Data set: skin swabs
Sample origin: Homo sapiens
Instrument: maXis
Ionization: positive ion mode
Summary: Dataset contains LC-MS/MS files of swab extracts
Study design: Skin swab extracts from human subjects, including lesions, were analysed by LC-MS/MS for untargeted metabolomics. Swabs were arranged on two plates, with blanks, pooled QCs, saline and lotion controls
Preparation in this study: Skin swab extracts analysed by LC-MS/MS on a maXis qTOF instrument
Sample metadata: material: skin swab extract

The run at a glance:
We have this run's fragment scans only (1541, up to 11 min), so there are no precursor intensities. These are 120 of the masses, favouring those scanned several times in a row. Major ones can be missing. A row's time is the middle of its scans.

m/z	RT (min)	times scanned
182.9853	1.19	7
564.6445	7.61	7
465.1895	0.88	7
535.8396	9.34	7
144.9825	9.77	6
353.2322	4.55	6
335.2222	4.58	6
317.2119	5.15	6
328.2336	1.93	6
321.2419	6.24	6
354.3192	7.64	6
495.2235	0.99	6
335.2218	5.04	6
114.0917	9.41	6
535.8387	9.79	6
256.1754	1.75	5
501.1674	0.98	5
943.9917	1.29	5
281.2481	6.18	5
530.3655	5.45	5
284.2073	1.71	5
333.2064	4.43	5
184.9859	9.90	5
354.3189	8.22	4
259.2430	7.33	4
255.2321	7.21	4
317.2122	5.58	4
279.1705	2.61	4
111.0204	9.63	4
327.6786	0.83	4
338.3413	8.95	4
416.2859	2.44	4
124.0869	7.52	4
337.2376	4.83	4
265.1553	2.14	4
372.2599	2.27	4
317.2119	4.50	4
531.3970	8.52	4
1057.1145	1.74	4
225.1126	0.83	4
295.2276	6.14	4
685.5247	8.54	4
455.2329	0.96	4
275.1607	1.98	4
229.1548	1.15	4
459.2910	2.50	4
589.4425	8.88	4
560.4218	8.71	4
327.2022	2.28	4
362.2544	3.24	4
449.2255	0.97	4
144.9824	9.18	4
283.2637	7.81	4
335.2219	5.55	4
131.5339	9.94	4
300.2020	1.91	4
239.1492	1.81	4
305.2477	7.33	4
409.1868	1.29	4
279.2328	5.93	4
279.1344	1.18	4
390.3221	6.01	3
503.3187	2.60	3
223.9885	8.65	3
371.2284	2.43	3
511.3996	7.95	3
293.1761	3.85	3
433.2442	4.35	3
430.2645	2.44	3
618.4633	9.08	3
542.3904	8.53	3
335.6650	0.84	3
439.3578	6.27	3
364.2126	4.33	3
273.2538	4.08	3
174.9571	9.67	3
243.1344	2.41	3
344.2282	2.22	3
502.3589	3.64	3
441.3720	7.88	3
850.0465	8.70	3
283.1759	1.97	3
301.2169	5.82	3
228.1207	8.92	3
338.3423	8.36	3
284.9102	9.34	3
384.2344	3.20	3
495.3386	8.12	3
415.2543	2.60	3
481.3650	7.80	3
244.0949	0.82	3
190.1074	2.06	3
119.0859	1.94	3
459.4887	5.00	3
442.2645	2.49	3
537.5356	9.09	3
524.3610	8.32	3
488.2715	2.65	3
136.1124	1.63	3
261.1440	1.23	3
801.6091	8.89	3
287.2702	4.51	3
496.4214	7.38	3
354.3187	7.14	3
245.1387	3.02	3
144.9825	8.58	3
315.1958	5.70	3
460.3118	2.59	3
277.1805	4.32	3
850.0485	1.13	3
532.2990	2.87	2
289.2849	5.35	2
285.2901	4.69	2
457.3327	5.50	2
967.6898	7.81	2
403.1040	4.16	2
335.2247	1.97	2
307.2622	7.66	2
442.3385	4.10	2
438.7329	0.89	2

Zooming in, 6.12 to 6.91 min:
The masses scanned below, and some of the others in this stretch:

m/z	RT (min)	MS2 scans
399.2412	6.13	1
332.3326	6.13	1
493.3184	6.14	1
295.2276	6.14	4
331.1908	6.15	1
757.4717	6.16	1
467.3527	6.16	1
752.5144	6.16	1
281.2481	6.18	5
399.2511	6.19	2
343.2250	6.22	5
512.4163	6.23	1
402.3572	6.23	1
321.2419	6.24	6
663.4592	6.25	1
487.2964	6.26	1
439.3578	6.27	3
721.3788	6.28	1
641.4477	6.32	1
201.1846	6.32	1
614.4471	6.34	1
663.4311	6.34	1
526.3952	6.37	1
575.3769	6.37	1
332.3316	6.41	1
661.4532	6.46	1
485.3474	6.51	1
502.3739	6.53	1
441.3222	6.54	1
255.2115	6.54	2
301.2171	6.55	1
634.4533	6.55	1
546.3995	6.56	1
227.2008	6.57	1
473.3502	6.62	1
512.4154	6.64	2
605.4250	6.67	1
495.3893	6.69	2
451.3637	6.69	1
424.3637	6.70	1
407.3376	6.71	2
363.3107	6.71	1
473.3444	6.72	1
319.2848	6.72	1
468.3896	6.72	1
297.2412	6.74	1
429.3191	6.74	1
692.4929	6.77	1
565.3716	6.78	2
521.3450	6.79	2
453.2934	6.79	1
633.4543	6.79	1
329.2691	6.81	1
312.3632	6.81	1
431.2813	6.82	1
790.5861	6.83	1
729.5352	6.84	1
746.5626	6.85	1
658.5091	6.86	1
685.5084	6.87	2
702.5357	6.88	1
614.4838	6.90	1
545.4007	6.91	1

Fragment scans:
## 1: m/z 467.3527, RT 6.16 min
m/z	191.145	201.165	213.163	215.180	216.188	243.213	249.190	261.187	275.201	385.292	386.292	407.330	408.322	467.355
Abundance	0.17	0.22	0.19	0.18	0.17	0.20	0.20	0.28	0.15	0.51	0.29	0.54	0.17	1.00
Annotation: Ion formula probably C31H47O3+. (p = 0.62).
Peak assignments:
467.355 C31H47O3+ (precursor)
407.330 C29H43O+
385.292 C29H37+
275.201 C18H27O2+
261.187 C17H25O2+
243.213 C18H27+
215.180 C16H23+
213.163 C16H21+
201.165 C15H21+
191.145 C13H19O+

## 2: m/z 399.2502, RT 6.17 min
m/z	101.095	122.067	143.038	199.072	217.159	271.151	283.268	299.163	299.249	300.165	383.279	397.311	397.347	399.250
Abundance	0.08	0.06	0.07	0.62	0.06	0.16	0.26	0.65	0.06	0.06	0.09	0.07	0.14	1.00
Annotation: Tentatively Tri(butoxyethyl)phosphate, CCCCOCCOP(=O)(OCCOCCCC)OCCOCCCC (C18H39O7P, [M+H]+). (p = 0.57). Class: Organic phosphoric acids and derivatives.
Peak assignments:
399.250 C18H40O7P+ (precursor)
299.163 C12H28O6P+
217.159 C15H21O+
199.072 C6H16O5P+
101.095 C6H13O+
Possible structures for C18H39O7P [M+H]+ (probability):
Tri(butoxyethyl)phosphate, CCCCOCCOP(=O)(OCCOCCCC)OCCOCCCC: 77%
tris[1-(2-methylpropoxy)ethyl] phosphate, CC(C)COC(C)OP(=O)(OC(C)OCC(C)C)OC(C)OCC(C)C: 6%
other: 17%

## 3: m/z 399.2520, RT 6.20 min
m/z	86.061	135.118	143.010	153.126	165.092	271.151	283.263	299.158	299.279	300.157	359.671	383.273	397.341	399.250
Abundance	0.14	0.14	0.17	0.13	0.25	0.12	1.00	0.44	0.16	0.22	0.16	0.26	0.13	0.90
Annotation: Ion formula probably C18H40O7P+. Some main peaks are unassigned, so the spectrum may be mixed.

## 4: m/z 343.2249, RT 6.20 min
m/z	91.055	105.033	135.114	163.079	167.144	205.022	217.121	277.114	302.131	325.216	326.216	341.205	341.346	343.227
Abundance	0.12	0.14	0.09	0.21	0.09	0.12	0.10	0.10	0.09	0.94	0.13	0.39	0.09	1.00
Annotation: Ion C20H32NaO3+, likely [M+Na]+ of C20H32O3; structure open. This scan alone may not settle the call. (p = 0.70).
Peak assignments:
343.227 C20H32NaO3+ (precursor)
325.216 C20H30NaO2+
167.144 C11H19O+
91.055 C7H7+

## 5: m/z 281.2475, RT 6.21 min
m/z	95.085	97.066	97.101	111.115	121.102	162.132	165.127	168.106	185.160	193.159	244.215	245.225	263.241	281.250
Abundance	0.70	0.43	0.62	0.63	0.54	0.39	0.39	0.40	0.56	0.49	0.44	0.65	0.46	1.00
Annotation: Composition C18H33O2+; not identified further. (p = 0.99). Class: Fatty Acyls.
Peak assignments:
281.250 C18H33O2+ (precursor)
245.225 C18H29+
193.159 C13H21O+
165.127 C11H17O+
121.102 C9H13+
97.101 C7H13+
97.066 C6H9O+
95.085 C7H11+

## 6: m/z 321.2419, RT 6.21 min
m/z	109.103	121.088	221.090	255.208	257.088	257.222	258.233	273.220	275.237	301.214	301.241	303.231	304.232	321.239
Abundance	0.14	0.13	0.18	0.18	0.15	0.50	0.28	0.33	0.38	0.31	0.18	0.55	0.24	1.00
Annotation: Elutes with scan 4, and together they fit one molecule, C20H32O3, as [M+Na]+ there and [M+H]+ here. The ion is then C20H33O3+.

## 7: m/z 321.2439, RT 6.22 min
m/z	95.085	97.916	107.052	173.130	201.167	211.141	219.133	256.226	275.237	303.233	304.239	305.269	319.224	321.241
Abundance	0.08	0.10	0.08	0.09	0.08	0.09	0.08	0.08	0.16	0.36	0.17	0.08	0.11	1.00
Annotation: Elutes with scan 4, and the two masses fit one molecule, C20H32O3, as [M+Na]+ there and [M+H]+ here. That would make the ion C20H33O3+.

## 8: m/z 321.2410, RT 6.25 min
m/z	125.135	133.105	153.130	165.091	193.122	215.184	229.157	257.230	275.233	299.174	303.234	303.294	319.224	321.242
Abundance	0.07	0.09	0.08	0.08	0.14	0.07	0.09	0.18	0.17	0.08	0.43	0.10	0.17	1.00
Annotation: Comes out with scan 4, and together they fit one molecule, C20H32O3, as [M+Na]+ there and [M+H]+ here. So this ion is probably C20H33O3+.

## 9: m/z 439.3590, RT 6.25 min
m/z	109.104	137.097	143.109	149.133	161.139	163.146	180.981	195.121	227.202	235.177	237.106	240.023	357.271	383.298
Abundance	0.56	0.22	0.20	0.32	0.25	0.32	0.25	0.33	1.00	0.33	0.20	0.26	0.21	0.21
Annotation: Losses from the precursor: C4H8 to 383.298.

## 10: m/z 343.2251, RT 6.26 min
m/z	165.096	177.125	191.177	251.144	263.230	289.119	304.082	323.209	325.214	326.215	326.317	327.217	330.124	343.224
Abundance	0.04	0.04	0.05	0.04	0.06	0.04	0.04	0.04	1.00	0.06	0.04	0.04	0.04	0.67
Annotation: Ion C20H32NaO3+, likely [M+Na]+ of C20H32O3; structure open. This scan alone may not settle the call. (p = 0.76).
Peak assignments:
343.224 C20H32NaO3+ (precursor)
325.214 C20H30NaO2+
177.125 C10H18NaO+

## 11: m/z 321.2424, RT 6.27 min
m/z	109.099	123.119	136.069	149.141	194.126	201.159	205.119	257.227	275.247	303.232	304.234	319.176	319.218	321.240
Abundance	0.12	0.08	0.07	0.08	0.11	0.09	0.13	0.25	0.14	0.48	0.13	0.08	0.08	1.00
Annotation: Elutes with scan 4, and the two masses fit one molecule, C20H32O3, as [M+Na]+ there and [M+H]+ here. The ion is then C20H33O3+.

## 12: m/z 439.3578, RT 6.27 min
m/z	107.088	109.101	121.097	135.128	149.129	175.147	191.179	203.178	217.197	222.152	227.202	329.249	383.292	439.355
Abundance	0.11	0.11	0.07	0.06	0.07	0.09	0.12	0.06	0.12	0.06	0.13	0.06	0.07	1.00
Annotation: Ion formula probably C30H47O2+.

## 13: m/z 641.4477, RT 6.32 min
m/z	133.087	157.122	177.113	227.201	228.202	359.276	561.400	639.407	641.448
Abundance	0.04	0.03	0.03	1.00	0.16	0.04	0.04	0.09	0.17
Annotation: [M+H]+ of C32H64O12; probably CCCCCCCCCCCC(=O)OCCOCCOCCOCCOCCOCCOCCOCCOCCOCCO or a near isomer. (p = 0.76). Class: Fatty Acyls.
Peak assignments:
641.448 C32H65O12+ (precursor)
561.400 C30H57O9+
359.276 C20H39O5+
227.201 C14H27O2+

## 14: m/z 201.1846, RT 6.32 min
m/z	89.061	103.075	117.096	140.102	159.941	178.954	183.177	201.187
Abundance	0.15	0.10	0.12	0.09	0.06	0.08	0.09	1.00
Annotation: Tentatively Dodecanoic acid, CCCCCCCCCCCC(=O)O or a related isomer (C12H24O2, [M+H]+).

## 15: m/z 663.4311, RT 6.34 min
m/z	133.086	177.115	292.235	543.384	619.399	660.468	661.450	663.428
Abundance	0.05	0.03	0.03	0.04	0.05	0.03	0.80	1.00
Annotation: Elutes with scan 13, and the two masses fit one molecule, C32H64O12, as [M+H]+ there and [M+Na]+ here. So this ion is probably C32H64NaO12+.

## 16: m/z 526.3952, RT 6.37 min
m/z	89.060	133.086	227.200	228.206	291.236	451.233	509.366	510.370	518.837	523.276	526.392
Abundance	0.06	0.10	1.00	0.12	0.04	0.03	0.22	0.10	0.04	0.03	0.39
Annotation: [M+NH4]+ of C26H52O9; probably CCCCCCCCCCCC(=O)OCCOCCOCCOCCOCCOCCOCCO or a near isomer. (p = 0.70).
Peak assignments:
526.392 C26H56NO9+ (precursor)
509.366 C26H53O9+
227.200 C14H27O2+
133.086 C6H13O3+
89.060 C4H9O2+

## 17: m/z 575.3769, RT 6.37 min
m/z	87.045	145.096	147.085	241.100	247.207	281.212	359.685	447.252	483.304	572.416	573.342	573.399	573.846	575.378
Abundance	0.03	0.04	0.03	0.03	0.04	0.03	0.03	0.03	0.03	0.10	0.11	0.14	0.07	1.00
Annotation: Composition C28H56NaO10+; not identified further. Another ion of the same compound would help confirm this.

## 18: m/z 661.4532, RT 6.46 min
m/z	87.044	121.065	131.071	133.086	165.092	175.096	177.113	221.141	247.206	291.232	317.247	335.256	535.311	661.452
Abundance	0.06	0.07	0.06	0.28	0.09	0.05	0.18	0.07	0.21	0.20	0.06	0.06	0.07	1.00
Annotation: Ion C35H65O11+, likely [M+H]+ of C35H64O11; structure open. (p = 0.78).
Peak assignments:
661.452 C35H65O11+ (precursor)
535.311 C26H47O11+
335.256 C21H35O3+
317.247 C21H33O2+
291.232 C19H31O2+
247.206 C17H27O+
221.141 C10H21O5+
177.113 C8H17O4+
175.096 C8H15O4+
165.092 C10H13O2+
133.086 C6H13O3+
131.071 C6H11O3+
121.065 C8H9O+
87.044 C4H7O2+
Possible structures for C35H64O11 [M+H]+ (probability):
CCCCCCCCCc1ccc(OCCOCCOCCOCCOCCOCCOCCOCCOCCOCCO)cc1: 24%
CCCCCCCCCc1ccccc1OCCOCCOCCOCCOCCOCCOCCOCCOCCOCCO: 6%
CCCCCCC(C)(C)c1ccc(OCCOCCOCCOCCOCCOCCOCCOCCOCCOCCO)cc1: 4%
other: 66%

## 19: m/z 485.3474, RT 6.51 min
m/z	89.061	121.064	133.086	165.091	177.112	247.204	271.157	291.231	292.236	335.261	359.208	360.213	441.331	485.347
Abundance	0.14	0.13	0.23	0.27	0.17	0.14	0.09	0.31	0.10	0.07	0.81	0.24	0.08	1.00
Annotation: Tentatively CCCCCCC(C)(C)c1ccc(OCCOCCOCCOCCOCCOCCO)cc1 (C27H48O7, [M+H]+). (p = 0.50). Class: Benzene and substituted derivatives.
Peak assignments:
485.347 C27H49O7+ (precursor)
359.208 C18H31O7+
335.261 C21H35O3+
291.231 C19H31O2+
271.157 C14H23O5+
247.204 C17H27O+
165.091 C10H13O2+
121.064 C8H9O+
Possible structures for C27H48O7 [M+H]+ (probability):
CCCCCCC(C)(C)c1ccc(OCCOCCOCCOCCOCCOCCO)cc1: 50%
CCCCCCCCCc1ccc(OCCOCCOCCOCCOCCOCCO)cc1: 4%
other: 46%

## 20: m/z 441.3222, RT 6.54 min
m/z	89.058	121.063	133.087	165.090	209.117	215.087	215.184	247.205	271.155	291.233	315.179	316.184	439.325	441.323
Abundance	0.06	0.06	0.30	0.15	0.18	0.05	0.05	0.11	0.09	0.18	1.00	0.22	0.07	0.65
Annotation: Ion C25H45O6+, likely [M+H]+ of C25H44O6; structure open. (p = 0.88). Class: Benzene and substituted derivatives. This scan alone may not settle the call.
Peak assignments:
441.323 C25H45O6+ (precursor)
315.179 C16H27O6+
291.233 C19H31O2+
271.155 C14H23O5+
247.205 C17H27O+
209.117 C12H17O3+
165.090 C10H13O2+
121.063 C8H9O+
Possible structures for C25H44O6 [M+H]+ (probability):
CCCCCCC(C)(C)c1ccc(OCCOCCOCCOCCOCCO)cc1: 28%
CCCCCCCCCc1ccc(OCCOCCOCCOCCOCCO)cc1: 15%
other: 57%

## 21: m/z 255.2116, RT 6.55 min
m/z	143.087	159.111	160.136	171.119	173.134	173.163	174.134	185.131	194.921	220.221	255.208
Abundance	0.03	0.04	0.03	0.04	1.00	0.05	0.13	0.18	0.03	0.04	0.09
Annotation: Ion formula probably C19H27+. May be an in-source fragment. (p = 0.81).
Peak assignments:
255.208 C19H27+ (precursor)
185.131 C14H17+
173.134 C13H17+

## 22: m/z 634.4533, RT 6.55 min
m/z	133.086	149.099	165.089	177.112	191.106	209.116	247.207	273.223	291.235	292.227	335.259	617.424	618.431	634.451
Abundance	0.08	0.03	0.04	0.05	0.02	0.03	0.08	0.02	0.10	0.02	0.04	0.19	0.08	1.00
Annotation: Likely Nonoxynol-9, CCCCCCCCCc1ccc(OCCOCCOCCOCCOCCOCCOCCOCCOCCO)cc1 (C33H60O10, [M+NH4]+). (p = 0.77).
Peak assignments:
634.451 C33H64NO10+ (precursor)
617.424 C33H61O10+
335.259 C21H35O3+ (piece *CCOCCOCCOc1ccc(CCCCCCCCC)cc1)
292.227 C18H30NO2+
291.235 C19H31O2+ (piece *CCOCCOc1ccc(CCCCCCCCC)cc1)
273.223 C19H29O+
247.207 C17H27O+ (piece *CCOc1ccc(CCCCCCCCC)cc1)
209.116 C12H17O3+
191.106 C12H15O2+
177.112 C8H17O4+ (piece *CCOCCOCCOCCO)
165.089 C10H13O2+
133.086 C6H13O3+ (piece *CCOCCOCCO)
Possible structures for C33H60O10 [M+NH4]+ (probability):
Nonoxynol-9, CCCCCCCCCc1ccc(OCCOCCOCCOCCOCCOCCOCCOCCOCCO)cc1: 77%
CCC(C)CCC(CC)c1ccc(OCCOCCOCCOCCOCCOCCOCCOCCOCCO)cc1: 8%
CCC(C)CC(C)(CC)c1ccc(OCCOCCOCCOCCOCCOCCOCCOCCOCCO)cc1: 5%
other: 10%

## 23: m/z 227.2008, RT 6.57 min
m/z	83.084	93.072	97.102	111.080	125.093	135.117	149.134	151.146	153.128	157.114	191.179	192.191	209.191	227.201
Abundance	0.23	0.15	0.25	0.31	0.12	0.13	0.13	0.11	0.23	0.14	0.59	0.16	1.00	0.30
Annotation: Ion C14H27O2+, likely [M+H]+ of C14H26O2; structure open. (p = 0.88).
Peak assignments:
227.201 C14H27O2+ (precursor)
209.191 C14H25O+
191.179 C14H23+
153.128 C10H17O+
149.134 C11H17+
111.080 C7H11O+
97.102 C7H13+
93.072 C7H9+
83.084 C6H11+

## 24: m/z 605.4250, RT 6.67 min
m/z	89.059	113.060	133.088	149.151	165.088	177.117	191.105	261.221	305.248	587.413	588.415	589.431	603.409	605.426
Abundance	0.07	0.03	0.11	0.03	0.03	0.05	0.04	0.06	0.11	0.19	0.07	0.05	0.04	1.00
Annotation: Tentatively Polidocanol, CCCCCCCCCCCCOCCOCCOCCOCCOCCOCCOCCOCCOCCO or a related isomer (C30H62O10, [M+Na]+). Another ion of the same compound would help confirm this. (p = 0.56).
Peak assignments:
605.426 C30H62NaO10+ (precursor)
587.413 C30H60NaO9+
113.060 C6H9O2+
89.059 C4H9O2+

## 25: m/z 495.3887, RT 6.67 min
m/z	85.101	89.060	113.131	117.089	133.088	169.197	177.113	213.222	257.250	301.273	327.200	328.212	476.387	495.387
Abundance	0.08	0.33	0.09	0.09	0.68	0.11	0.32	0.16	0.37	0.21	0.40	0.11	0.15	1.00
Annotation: Ion C26H55O8+, likely [M+H]+ of C26H54O8; structure open. (p = 0.92). Class: Organooxygen compounds.
Peak assignments:
495.387 C26H55O8+ (precursor)
327.200 C14H31O8+
301.273 C18H37O3+
257.250 C16H33O2+
213.222 C14H29O+
177.113 C8H17O4+
113.131 C8H17+
89.060 C4H9O2+
85.101 C6H13+
Possible structures for C26H54O8 [M+H]+ (probability):
Dodecylheptaglycol, CCCCCCCCCCCCOCCOCCOCCOCCOCCOCCOCCO: 48%
other: 52%

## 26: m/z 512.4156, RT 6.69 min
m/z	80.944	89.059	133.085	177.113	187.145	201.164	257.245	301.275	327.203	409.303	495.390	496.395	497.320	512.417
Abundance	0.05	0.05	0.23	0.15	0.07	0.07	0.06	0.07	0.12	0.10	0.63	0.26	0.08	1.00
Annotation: Comes out with scan 25, and together they fit one molecule, C26H54O8, as [M+H]+ there and [M+NH4]+ here. Tentatively Dodecylheptaglycol, CCCCCCCCCCCCOCCOCCOCCOCCOCCOCCOCCO or a related isomer (C26H54O8, [M+NH4]+). This scan alone may not settle the call. (p = 0.63).
Peak assignments:
512.417 C26H58NO8+ (precursor)
495.390 C26H55O8+
327.203 C14H31O8+
257.245 C16H33O2+
201.164 C15H21+
177.113 C8H17O4+
133.085 C6H13O3+
89.059 C4H9O2+

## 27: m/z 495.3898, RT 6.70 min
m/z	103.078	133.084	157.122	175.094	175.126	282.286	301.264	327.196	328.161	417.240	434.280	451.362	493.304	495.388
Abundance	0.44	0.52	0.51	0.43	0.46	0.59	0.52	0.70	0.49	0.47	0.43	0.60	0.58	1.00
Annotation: Comes out with scan 26, and the two masses fit one molecule, C26H54O8, as [M+NH4]+ there and [M+H]+ here. The ion is then C26H55O8+.

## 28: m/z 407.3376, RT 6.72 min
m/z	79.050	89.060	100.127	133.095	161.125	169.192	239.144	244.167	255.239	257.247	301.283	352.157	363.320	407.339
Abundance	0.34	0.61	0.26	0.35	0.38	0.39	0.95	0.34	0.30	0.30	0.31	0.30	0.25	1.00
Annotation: Composition C22H47O6+; not identified further. This scan alone may not settle the call. Some main peaks are unassigned, so the spectrum may be mixed.

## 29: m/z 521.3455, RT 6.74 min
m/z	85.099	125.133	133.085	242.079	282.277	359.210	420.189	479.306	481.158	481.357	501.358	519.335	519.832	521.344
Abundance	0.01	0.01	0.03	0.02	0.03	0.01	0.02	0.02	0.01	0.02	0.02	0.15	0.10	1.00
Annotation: Fragments with one fitting formula: 125.133 C9H17+.

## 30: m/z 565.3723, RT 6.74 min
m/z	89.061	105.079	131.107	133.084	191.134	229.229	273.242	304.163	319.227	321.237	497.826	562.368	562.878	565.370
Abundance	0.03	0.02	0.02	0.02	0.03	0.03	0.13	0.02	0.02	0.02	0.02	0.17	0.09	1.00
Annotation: Fragments with one fitting formula: 89.061 C4H9O2+. Often a marker: 89.061 (polyethylene glycol unit); isomers are possible.

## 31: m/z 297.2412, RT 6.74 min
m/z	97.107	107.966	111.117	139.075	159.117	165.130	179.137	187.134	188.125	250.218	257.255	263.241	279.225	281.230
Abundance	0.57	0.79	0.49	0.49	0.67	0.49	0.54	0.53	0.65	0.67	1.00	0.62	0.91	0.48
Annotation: Composition C16H34NaO3+; not identified further. Another ion of the same compound would help confirm this.

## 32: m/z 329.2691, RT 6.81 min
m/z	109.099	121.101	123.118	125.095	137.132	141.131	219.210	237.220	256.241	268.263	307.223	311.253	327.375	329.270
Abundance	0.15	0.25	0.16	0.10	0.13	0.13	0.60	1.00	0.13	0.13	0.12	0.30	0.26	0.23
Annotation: Likely the lipid MG 16:1 (C19H36O4, [M+H]+). (p = 0.75).
Peak assignments:
329.270 C19H37O4+ (precursor)
237.220 C16H29O+
219.210 C16H27+
137.132 C10H17+
125.095 C8H13O+
123.118 C9H15+
121.101 C9H13+

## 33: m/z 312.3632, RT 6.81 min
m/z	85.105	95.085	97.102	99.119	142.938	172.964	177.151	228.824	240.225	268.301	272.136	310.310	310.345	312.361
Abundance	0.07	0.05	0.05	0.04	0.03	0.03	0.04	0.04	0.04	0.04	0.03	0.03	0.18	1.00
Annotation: Ion formula probably C21H46N+.

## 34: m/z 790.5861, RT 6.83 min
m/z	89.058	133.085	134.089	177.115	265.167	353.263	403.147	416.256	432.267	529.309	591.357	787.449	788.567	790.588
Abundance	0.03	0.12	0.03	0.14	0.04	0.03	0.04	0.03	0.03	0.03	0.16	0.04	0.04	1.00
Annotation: Fragments with one fitting formula: 89.058 C4H9O2+. Often a marker: 89.058 (polyethylene glycol unit); isomers are possible.

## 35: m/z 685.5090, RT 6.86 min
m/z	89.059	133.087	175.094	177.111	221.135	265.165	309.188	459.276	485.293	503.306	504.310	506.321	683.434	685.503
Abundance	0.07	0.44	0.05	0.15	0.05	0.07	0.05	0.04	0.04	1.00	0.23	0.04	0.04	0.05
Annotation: Ion C35H73O12+, likely [M+H]+ of C35H72O12; structure open. (p = 0.84).
Peak assignments:
685.503 C35H73O12+ (precursor)
503.306 C22H47O12+
485.293 C22H45O11+
265.165 C12H25O6+
221.135 C17H17+
177.111 C8H17O4+
133.087 C6H13O3+
89.059 C4H9O2+
Possible structures for C35H72O12 [M+H]+ (probability):
CCCCCCCCCCCCCOCCOCCOCCOCCOCCOCCOCCOCCOCCOCCOCCO: 13%
CCCCCCCCCCCC(C)OCCOCCOCCOCCOCCOCCOCCOCCOCCOCCOCCO (in silico): 8%
other: 79%

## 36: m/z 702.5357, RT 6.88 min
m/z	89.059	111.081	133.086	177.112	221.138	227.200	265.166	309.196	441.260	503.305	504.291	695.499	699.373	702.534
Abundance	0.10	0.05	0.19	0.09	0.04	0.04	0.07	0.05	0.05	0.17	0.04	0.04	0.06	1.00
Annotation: Comes out with scan 35, and the two masses fit one molecule, C35H72O12, as [M+H]+ there and [M+NH4]+ here. The ion is then C35H76NO12+.

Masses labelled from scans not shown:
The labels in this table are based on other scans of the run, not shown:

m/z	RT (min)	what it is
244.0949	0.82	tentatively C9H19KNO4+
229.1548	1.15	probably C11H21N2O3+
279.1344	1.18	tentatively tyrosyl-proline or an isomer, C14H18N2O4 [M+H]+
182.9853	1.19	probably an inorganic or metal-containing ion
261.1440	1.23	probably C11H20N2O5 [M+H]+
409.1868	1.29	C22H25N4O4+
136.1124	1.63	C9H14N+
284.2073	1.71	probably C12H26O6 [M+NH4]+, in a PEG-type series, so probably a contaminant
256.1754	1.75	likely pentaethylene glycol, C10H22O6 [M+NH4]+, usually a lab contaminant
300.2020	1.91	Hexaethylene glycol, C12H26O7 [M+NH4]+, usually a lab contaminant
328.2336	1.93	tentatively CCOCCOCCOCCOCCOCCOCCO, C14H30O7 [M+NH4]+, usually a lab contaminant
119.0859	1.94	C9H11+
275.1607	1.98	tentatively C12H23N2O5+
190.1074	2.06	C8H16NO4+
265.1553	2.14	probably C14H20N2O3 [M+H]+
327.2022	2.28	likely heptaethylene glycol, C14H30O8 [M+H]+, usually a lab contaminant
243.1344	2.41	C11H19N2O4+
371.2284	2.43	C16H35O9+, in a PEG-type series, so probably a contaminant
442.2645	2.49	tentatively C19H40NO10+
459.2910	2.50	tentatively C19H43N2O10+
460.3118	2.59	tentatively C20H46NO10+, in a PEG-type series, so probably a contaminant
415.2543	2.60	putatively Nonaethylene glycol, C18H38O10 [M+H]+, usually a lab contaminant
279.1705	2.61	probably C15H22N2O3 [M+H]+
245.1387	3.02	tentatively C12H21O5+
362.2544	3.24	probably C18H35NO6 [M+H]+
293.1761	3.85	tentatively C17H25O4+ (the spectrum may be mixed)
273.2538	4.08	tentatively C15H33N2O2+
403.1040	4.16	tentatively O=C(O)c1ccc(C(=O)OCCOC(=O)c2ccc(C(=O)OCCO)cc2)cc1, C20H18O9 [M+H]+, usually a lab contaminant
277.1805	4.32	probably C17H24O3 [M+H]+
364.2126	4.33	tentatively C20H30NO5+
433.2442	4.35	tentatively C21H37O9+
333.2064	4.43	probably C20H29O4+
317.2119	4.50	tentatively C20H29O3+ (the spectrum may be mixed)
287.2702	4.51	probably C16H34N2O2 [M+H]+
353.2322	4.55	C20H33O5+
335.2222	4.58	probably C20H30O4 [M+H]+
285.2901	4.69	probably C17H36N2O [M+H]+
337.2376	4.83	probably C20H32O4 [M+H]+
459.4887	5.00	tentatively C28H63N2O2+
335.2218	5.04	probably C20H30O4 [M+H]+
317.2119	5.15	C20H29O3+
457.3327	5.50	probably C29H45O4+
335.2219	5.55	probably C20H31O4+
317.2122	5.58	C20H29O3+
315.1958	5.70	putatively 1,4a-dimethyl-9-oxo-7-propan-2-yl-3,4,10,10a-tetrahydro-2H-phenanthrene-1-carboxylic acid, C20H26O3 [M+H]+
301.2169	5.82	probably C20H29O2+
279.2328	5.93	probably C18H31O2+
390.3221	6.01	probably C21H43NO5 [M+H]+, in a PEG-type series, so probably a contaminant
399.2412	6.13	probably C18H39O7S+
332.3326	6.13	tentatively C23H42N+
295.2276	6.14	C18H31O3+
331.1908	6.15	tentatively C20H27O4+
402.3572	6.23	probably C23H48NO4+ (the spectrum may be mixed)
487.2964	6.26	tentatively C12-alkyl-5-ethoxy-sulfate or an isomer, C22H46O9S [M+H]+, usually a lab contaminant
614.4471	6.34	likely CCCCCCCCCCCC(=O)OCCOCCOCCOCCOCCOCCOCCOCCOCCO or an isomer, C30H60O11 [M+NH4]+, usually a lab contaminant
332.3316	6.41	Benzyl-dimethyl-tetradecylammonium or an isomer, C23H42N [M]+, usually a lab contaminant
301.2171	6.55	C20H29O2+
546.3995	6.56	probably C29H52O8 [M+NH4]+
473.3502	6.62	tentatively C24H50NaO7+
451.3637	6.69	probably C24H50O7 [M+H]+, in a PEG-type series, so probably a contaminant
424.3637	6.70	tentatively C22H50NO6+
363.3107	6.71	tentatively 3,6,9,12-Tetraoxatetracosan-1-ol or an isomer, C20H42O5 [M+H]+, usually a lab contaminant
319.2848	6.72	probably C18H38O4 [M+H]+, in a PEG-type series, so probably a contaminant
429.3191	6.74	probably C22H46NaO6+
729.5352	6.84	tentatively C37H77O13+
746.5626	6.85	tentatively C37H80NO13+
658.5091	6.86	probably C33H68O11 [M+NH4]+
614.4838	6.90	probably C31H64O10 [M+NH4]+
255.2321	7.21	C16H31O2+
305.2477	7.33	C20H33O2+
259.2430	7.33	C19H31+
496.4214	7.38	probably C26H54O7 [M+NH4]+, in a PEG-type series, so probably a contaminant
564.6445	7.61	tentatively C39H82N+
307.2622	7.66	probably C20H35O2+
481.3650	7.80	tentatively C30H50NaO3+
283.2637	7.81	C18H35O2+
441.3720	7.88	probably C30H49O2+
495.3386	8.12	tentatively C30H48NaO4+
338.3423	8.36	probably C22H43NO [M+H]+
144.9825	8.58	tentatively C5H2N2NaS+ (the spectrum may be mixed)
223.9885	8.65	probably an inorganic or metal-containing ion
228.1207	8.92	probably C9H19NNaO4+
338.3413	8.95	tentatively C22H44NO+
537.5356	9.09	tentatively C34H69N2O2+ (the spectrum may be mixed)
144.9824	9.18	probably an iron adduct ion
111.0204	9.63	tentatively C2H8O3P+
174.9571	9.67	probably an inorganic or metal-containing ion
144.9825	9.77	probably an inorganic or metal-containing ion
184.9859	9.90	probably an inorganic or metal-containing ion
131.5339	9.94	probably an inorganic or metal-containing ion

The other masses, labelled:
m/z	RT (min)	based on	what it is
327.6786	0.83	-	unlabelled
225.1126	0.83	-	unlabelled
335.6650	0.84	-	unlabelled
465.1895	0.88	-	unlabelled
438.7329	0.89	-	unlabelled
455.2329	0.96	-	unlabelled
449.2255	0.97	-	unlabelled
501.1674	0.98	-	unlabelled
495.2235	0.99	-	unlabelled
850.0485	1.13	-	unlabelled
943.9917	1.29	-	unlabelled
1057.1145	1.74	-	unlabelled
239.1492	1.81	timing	probably [M+H]+ of the molecule that gives 256.1754 (likely pentaethylene glycol), usually a lab contaminant
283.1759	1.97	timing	probably [M+H]+ of the molecule that gives 300.2020 (Hexaethylene glycol), usually a lab contaminant
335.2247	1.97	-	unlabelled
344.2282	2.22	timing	probably [M+NH4]+ of the molecule that gives 327.2022 (likely heptaethylene glycol), usually a lab contaminant
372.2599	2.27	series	likely an ethoxylated polymer, one of a series 44.026 Da apart in neutral mass
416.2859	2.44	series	likely an ethoxylated polymer, one of a series 44.026 Da apart in neutral mass
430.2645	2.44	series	likely an ethoxylated polymer, one of a series 44.026 Da apart in neutral mass
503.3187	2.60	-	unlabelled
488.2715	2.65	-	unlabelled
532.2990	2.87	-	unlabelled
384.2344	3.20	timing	probably [M+Na]+ of the molecule that gives 362.2544 (C18H35NO6)
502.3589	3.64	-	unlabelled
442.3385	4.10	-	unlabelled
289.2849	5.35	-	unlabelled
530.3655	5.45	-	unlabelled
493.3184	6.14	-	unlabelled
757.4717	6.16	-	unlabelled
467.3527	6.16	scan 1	tentatively C31H47O3+
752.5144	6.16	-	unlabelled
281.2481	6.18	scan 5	C18H33O2+
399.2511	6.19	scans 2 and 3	tentatively Tri(butoxyethyl)phosphate, C18H39O7P [M+H]+, usually a lab contaminant
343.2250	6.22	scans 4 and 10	probably C20H32O3 [M+Na]+
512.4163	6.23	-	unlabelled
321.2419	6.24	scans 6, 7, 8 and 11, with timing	probably [M+H]+ of the molecule that gives 343.2250 (C20H32O3)
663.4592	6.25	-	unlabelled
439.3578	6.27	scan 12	tentatively C30H47O2+
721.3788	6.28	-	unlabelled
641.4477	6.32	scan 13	likely CCCCCCCCCCCC(=O)OCCOCCOCCOCCOCCOCCOCCOCCOCCOCCO or an isomer, C32H64O12 [M+H]+, usually a lab contaminant
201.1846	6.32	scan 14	tentatively Dodecanoic acid or an isomer, C12H24O2 [M+H]+
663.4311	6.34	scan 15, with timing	probably [M+Na]+ of the molecule that gives 641.4477 (C32H64O12), usually a lab contaminant
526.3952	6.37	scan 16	likely CCCCCCCCCCCC(=O)OCCOCCOCCOCCOCCOCCOCCO or an isomer, C26H52O9 [M+NH4]+, usually a lab contaminant
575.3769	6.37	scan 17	probably C28H56NaO10+
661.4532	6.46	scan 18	probably C35H64O11 [M+H]+
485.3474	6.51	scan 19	tentatively CCCCCCC(C)(C)c1ccc(OCCOCCOCCOCCOCCOCCO)cc1, C27H48O7 [M+H]+, usually a lab contaminant
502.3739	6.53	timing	probably [M+NH4]+ of the molecule that gives 485.3474 (tentatively CCCCCCC(C)(C)c1ccc(OCCOCCOCCOCCOCCOCCO)cc1), usually a lab contaminant
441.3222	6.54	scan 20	probably C25H44O6 [M+H]+
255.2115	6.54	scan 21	tentatively C19H27+
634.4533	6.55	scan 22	likely Nonoxynol-9, C33H60O10 [M+NH4]+, usually a lab contaminant
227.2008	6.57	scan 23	probably C14H26O2 [M+H]+
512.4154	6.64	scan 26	tentatively Dodecylheptaglycol or an isomer, C26H54O8 [M+NH4]+, usually a lab contaminant
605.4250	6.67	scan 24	tentatively Polidocanol or an isomer, C30H62O10 [M+Na]+, usually a lab contaminant
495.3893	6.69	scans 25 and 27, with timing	probably [M+H]+ of the molecule that gives 512.4154 (tentatively Dodecylheptaglycol or an isomer), usually a lab contaminant
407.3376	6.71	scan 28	probably C22H47O6+ (the spectrum may be mixed), in a PEG-type series, so probably a contaminant
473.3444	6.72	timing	probably [M+Na]+ of the molecule that gives 451.3637 (C24H50O7), in a PEG-type series, so probably a contaminant
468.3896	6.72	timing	probably [M+NH4]+ of the molecule that gives 451.3637 (C24H50O7), in a PEG-type series, so probably a contaminant
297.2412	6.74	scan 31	probably C16H34NaO3+
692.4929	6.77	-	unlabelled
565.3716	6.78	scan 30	unlabelled
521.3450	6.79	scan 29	unlabelled
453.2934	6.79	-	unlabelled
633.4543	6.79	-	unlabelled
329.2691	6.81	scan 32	likely MG 16:1, C19H36O4 [M+H]+
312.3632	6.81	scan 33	tentatively C21H46N+
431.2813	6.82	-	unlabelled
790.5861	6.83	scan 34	unlabelled
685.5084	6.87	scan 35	probably C35H72O12 [M+H]+
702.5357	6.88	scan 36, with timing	probably [M+NH4]+ of the molecule that gives 685.5084 (C35H72O12)
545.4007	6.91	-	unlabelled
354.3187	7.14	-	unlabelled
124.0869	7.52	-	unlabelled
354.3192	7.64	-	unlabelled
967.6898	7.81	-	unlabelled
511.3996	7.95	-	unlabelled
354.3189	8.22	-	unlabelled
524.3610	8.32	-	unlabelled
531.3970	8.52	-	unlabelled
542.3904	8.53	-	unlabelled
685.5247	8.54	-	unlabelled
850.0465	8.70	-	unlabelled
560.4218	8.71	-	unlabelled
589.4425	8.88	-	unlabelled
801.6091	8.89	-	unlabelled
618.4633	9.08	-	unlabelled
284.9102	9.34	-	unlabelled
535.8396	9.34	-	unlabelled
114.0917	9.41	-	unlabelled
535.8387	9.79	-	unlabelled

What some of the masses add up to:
- At 1.75 min, 2 masses probably come from one molecule, likely pentaethylene glycol (C10H22O6), usually a lab contaminant: 256.1754 [M+NH4]+ and 239.1492 [M+H]+.
- At 1.91 min, 2 masses probably come from one molecule, Hexaethylene glycol (C12H26O7), usually a lab contaminant: 300.2020 [M+NH4]+ and 283.1759 [M+H]+.
- At 2.28 min, 2 masses probably come from one molecule, likely heptaethylene glycol (C14H30O8), usually a lab contaminant: 327.2022 [M+H]+ and 344.2282 [M+NH4]+.
- At 3.24 min, 2 masses probably come from one molecule, C18H35NO6: 362.2544 [M+H]+ and 384.2344 [M+Na]+.
- At 6.22 min, 2 masses probably come from one molecule, C20H32O3: 343.2250 [M+Na]+ and 321.2419 [M+H]+.
- At 6.32 min, 2 masses probably come from one molecule, likely CCCCCCCCCCCC(=O)OCCOCCOCCOCCOCCOCCOCCOCCOCCOCCO or an isomer (C32H64O12), usually a lab contaminant: 641.4477 [M+H]+ and 663.4311 [M+Na]+.
- At 6.51 min, 2 masses probably come from one molecule, tentatively CCCCCCC(C)(C)c1ccc(OCCOCCOCCOCCOCCOCCO)cc1 (C27H48O7), usually a lab contaminant: 485.3474 [M+H]+ and 502.3739 [M+NH4]+.
- At 6.64 min, 2 masses probably come from one molecule, tentatively Dodecylheptaglycol or an isomer (C26H54O8), usually a lab contaminant: 512.4154 [M+NH4]+ and 495.3893 [M+H]+.
- At 6.69 min, 3 masses probably come from one molecule, C24H50O7, in a PEG-type series, so probably a contaminant: 451.3637 [M+H]+, 473.3444 [M+Na]+ and 468.3896 [M+NH4]+.
- At 6.87 min, 2 masses probably come from one molecule, C35H72O12: 685.5084 [M+H]+ and 702.5357 [M+NH4]+.